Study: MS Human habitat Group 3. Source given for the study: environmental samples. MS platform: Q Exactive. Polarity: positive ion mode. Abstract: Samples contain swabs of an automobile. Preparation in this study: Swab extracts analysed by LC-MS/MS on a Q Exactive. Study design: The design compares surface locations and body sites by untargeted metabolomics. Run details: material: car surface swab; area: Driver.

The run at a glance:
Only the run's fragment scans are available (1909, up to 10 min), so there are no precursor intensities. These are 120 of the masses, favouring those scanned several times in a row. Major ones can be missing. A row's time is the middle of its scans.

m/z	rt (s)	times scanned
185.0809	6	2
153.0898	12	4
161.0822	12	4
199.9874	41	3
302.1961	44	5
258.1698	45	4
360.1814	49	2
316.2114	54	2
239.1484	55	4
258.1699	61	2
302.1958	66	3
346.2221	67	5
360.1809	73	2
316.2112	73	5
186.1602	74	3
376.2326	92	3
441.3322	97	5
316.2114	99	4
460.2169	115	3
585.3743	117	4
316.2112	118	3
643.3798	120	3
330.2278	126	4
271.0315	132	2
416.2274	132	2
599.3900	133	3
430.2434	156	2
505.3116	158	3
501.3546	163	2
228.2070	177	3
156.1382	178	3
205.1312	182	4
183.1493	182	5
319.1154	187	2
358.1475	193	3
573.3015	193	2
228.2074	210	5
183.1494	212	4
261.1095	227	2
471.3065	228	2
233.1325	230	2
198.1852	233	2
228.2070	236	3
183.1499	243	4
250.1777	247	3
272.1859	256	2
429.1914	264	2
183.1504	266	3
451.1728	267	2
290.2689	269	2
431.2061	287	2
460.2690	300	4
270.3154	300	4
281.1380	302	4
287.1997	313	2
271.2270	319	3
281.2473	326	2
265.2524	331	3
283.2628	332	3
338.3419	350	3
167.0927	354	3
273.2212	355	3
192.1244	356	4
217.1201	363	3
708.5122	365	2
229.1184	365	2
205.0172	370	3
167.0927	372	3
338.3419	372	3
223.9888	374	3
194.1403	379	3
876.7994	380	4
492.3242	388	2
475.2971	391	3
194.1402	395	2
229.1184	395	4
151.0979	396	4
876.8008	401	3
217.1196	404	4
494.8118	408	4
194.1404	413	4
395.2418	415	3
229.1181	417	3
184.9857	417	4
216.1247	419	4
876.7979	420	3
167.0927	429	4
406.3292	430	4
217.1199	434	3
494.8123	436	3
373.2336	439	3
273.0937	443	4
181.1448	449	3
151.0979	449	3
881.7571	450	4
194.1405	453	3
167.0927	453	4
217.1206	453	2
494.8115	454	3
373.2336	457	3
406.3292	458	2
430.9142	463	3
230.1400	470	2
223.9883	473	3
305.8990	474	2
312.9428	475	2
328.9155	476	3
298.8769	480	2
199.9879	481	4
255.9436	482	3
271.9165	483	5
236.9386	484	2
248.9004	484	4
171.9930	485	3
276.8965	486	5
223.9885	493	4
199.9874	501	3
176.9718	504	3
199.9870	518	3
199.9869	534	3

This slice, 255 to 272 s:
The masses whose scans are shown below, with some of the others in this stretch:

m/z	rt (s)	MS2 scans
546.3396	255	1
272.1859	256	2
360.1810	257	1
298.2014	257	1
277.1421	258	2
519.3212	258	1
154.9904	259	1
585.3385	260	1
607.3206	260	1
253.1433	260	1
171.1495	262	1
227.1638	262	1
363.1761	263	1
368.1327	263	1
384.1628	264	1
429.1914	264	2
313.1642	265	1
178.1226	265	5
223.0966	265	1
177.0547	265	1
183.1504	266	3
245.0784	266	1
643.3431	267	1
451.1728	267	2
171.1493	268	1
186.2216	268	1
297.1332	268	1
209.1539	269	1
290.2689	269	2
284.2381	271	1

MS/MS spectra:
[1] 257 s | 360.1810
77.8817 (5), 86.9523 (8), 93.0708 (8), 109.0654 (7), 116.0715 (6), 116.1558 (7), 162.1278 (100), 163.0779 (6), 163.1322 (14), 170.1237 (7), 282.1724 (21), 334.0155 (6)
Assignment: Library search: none. No formula scored well. Small ions: 162.1278 C11H16N+, 116.0715 C5H10NO2+, 109.0654 C7H9O+, 93.0708 C7H9+.

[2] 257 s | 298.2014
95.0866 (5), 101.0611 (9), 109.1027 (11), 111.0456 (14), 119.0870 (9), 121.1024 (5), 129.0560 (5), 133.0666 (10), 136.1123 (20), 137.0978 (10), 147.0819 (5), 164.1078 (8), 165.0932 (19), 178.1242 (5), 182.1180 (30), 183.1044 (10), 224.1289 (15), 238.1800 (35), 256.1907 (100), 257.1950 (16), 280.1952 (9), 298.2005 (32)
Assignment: The ion is C16H28NO4+.
Peak formulas, by exact mass:
- 95.0866 = C7H11+
- 121.1024 = C9H13+ (loss of C7H15NO4)
- 136.1123 = C9H14N+ (loss of C7H14O4)
- 164.1078 = C10H14NO+ (loss of C6H14O3)
- 182.1180 = C10H16NO2+ (loss of C6H12O2)
- 183.1044 = C13H13N+•
- 224.1289 = C12H18NO3+ (loss of C4H10O)
- 238.1800 = C14H24NO2+ (loss of C2H4O2)
- 256.1907 = C14H26NO3+ (loss of C2H2O)
- 298.2005 = C16H28NO4+ precursor

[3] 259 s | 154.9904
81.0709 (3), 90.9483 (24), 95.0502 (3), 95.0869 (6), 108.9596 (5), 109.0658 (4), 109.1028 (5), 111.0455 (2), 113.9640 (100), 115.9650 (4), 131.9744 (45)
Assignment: Probably not a sample metabolite as such: iron adduct ion, FeC4H7N2O+.

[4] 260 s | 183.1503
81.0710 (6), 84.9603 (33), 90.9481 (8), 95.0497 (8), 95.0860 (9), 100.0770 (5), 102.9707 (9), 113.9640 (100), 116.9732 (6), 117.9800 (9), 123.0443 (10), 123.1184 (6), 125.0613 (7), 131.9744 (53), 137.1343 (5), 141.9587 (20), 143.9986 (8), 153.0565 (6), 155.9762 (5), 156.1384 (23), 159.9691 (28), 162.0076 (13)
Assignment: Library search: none. No formula scored well. Small ions: 95.0860 C7H11+, 95.0497 C6H7O+.

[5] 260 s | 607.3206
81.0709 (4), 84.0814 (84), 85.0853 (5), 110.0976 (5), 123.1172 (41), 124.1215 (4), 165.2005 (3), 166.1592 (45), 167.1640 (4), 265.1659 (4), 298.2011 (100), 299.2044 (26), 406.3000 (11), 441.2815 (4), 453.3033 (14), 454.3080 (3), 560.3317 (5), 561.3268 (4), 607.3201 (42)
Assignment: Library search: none. No formula scored well. Small ions: 166.1592 C11H20N+, 123.1172 C9H15+, 84.0814 C5H10N+.

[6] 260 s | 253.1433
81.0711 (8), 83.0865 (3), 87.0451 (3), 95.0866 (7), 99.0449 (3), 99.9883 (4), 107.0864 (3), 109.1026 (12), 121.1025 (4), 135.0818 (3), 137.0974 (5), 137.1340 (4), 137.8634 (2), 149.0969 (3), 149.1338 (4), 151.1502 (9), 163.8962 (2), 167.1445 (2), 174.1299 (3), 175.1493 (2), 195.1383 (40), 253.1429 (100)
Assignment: Best ion formula, uncertain: C14H21O4+. The call may need more than this one scan.
Peak formulas, by exact mass:
- 81.0711 = C6H9+ (loss of C8H12O4)
- 83.0865 = C6H11+ (loss of C8H10O4)
- 87.0451 = C4H7O2+ (loss of C10H14O2)
- 95.0866 = C7H11+ (loss of C7H10O4)
- 99.0449 = C5H7O2+ (loss of C9H14O2)
- 107.0864 = C8H11+ (loss of C6H10O4)
- 121.1025 = C9H13+ (loss of C5H8O4)
- 135.0818 = C9H11O+ (loss of C5H10O3)
- 137.0974 = C9H13O+ (loss of C5H8O3)
- 149.0969 = C10H13O+ (loss of C4H8O3)
- 149.1338 = C11H17+ (loss of C3H4O4)
- 175.1493 = C13H19+ (loss of CH2O4)
- 195.1383 = C12H19O2+ (loss of C2H2O2)
- 253.1429 = C14H21O4+ precursor

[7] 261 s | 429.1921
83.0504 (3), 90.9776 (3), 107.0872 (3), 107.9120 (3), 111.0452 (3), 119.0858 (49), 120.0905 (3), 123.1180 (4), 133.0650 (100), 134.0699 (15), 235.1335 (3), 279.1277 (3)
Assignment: Best ion formula, uncertain: C24H29O7+.
Peak formulas, by exact mass:
- 119.0858 = C9H11+
- 123.1180 = C9H15+
- 133.0650 = C9H9O+

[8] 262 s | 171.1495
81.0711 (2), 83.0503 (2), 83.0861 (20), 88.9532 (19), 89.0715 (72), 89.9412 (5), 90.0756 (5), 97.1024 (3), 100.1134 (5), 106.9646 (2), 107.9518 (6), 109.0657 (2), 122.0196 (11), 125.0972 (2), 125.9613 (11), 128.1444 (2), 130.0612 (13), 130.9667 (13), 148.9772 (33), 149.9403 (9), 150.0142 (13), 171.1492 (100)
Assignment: Ion C9H19N2O+, likely [M+H]+ of C9H18N2O; structure open.

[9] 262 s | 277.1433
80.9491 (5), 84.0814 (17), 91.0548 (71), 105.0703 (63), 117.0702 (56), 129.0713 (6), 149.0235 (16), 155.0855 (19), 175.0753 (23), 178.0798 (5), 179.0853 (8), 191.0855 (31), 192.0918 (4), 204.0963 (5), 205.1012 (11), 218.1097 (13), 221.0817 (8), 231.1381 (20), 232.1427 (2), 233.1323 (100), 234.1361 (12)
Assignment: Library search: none. No formula scored well. Losses from the precursor: CH2O2 to 231.1381. Small ions: 155.0855 C12H11+, 117.0702 C9H9+, 105.0703 C8H9+, 91.0548 C7H7+, 84.0814 C5H10N+.

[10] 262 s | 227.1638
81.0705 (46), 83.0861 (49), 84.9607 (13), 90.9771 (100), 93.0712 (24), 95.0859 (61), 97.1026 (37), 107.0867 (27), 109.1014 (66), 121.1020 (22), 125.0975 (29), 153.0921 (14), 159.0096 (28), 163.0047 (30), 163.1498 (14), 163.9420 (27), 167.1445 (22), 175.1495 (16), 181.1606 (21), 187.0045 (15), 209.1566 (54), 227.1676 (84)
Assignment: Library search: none. No formula scored well. Small ions: 121.1020 C9H13+, 109.1014 C8H13+, 95.0859 C7H11+, 83.0861 C6H11+, 81.0705 C6H9+.

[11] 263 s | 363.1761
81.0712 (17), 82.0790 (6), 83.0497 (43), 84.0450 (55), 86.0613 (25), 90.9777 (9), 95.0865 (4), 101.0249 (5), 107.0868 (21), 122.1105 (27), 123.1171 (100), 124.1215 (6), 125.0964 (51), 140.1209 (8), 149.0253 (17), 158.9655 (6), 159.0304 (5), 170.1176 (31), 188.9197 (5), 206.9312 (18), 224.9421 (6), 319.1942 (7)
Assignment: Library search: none. Ranked ion formulas (unconfirmed): C15H27N2O8+ 0.21. Small ions: 125.0964 C8H13O+, 123.1171 C9H15+, 84.0450 C4H6NO+, 83.0497 C5H7O+.

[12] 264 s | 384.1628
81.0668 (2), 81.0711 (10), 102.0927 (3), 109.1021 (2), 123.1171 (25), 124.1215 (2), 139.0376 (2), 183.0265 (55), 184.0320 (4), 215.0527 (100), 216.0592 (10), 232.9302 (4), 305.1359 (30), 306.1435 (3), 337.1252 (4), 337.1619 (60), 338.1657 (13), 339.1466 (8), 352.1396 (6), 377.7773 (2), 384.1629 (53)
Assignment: Ion C16H27NNaO8+, likely [M+Na]+ of C16H27NO8; structure open.
Peak formulas, by exact mass:
- 123.1171 = C9H15+
- 183.0265 = C6H8NaO5+
- 215.0527 = C7H12NaO6+ (loss of C9H15NO2)
- 305.1359 = C15H22NaO5+ (loss of CH5NO3)
- 384.1629 = C16H27NNaO8+ precursor

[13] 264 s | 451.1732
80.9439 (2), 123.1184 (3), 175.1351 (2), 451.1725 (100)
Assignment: Best ion formula, uncertain: C24H28NaO7+. Another ion of the same compound would help confirm this.

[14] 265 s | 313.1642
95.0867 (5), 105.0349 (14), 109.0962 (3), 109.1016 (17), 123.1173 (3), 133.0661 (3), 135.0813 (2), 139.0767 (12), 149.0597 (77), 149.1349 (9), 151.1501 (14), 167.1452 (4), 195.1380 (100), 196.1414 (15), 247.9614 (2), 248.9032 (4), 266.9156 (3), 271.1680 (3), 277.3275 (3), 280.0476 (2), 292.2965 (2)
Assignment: Ion C16H25O6+, likely [M+H]+ of C16H24O6; structure open.
Peak formulas, by exact mass:
- 95.0867 = C7H11+
- 109.1016 = C8H13+
- 139.0767 = C8H11O2+ (loss of C8H14O4)
- 149.0597 = C9H9O2+ (loss of C7H16O4)
- 195.1380 = C12H19O2+ (loss of C4H6O4)

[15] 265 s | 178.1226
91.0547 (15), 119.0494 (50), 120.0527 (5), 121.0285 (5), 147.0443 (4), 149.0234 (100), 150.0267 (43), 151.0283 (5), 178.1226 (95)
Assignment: Best ion formula, uncertain: C11H16NO+.

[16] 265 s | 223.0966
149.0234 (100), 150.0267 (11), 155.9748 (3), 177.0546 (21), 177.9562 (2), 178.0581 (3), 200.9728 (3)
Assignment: [M+H]+ of C12H14O4: Diethyl phthalate, CCOC(=O)c1ccccc1C(=O)OCC.
Candidates for C12H14O4 [M+H]+, with the chance of each:
- Diethyl phthalate, CCOC(=O)c1ccccc1C(=O)OCC: 0.92
- other: 0.08
Peak formulas, by exact mass:
- 149.0234 = C8H5O3+ (loss of C4H10O)
- 177.0546 = C10H9O3+ (loss of C2H6O)

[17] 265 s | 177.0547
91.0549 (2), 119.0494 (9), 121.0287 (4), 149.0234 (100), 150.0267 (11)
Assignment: The ion is C10H9O3+. Possibly formed in the source.
Peak formulas, by exact mass:
- 119.0494 = C8H7O+ (loss of C2H2O2)
- 149.0234 = C8H5O3+ (loss of C2H4)

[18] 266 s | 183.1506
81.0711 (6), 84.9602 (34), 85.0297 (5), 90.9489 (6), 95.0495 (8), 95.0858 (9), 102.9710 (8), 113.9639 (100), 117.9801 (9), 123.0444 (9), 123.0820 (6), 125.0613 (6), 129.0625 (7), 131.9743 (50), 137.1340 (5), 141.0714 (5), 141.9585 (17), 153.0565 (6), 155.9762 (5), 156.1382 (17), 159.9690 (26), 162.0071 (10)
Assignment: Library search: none. No formula scored well. Small ions: 95.0858 C7H11+, 95.0495 C6H7O+.

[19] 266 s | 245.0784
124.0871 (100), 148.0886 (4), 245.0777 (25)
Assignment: Elutes with scan 16, and the two masses fit one molecule, C12H14O4, as [M+H]+ there and [M+Na]+ here. That would make the ion C12H14NaO4+.

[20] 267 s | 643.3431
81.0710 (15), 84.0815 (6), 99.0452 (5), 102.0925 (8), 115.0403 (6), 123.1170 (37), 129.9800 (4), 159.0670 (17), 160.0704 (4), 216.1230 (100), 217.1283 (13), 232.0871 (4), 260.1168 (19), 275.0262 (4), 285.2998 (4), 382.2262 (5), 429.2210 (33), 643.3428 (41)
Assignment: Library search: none. No formula scored well. Small ions: 159.0670 C8H7N4+, 123.1170 C9H15+, 84.0815 C5H10N+.

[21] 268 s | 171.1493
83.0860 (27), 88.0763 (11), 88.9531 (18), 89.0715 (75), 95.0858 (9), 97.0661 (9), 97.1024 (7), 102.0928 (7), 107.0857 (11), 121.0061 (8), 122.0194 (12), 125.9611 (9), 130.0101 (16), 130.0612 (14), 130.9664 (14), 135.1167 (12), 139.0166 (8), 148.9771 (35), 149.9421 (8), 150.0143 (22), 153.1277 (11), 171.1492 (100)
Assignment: Ion C9H19N2O+, likely [M+H]+ of C9H18N2O; structure open.

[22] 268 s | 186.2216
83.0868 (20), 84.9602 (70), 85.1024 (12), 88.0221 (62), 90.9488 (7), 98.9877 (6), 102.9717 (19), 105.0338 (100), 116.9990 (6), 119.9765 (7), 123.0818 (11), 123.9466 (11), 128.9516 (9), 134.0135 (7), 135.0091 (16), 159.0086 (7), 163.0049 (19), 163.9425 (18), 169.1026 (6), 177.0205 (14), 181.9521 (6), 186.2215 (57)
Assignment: Best ion formula, uncertain: C12H28N+. The call may need more than this one scan. Much of the strong signal is not assigned to this ion.

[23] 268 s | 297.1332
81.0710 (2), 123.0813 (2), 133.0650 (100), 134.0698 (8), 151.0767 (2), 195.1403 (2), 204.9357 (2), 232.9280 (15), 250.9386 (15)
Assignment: Ion C15H21O6+, likely [M+H]+ of C15H20O6; structure open.
Peak formulas, by exact mass:
- 133.0650 = C9H9O+ (loss of C6H12O5)

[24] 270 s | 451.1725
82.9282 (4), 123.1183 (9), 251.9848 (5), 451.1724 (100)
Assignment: Best ion formula, uncertain: C24H28NaO7+. Another ion of the same compound would help confirm this.

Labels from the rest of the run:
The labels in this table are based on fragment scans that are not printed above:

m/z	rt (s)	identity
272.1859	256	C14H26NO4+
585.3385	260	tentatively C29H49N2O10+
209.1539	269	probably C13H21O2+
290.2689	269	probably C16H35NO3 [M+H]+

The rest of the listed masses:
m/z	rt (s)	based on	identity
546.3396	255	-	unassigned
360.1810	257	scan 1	unassigned
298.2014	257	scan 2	C16H28NO4+
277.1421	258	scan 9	unassigned
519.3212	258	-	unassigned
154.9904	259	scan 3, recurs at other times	probably an iron adduct ion (perhaps background, or a peak's tail)
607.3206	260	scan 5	unassigned
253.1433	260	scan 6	tentatively C14H21O4+
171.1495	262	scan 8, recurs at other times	probably C9H18N2O [M+H]+ (perhaps background, or a peak's tail)
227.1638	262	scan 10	unassigned
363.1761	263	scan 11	unassigned
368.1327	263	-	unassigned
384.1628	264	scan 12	probably C16H27NO8 [M+Na]+
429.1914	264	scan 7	tentatively C24H29O7+
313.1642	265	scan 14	probably C16H24O6 [M+H]+
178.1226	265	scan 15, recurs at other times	tentatively C11H16NO+ (perhaps background, or a peak's tail)
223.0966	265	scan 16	Diethyl phthalate, C12H14O4 [M+H]+, usually a lab contaminant
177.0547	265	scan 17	C10H9O3+
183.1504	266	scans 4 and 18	unassigned
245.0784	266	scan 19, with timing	probably [M+Na]+ of the molecule that gives 223.0966 (Diethyl phthalate), usually a lab contaminant
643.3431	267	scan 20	unassigned
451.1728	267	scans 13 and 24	tentatively C24H28NaO7+
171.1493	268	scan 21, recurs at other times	probably C9H18N2O [M+H]+ (perhaps background, or a peak's tail)
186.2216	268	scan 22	tentatively C12H28N+ (the spectrum may be mixed)
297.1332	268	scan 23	probably C15H20O6 [M+H]+
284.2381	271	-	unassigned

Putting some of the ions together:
- At 265 s, 2 masses probably come from one molecule, Diethyl phthalate (C12H14O4), usually a lab contaminant: 223.0966 [M+H]+ and 245.0784 [M+Na]+.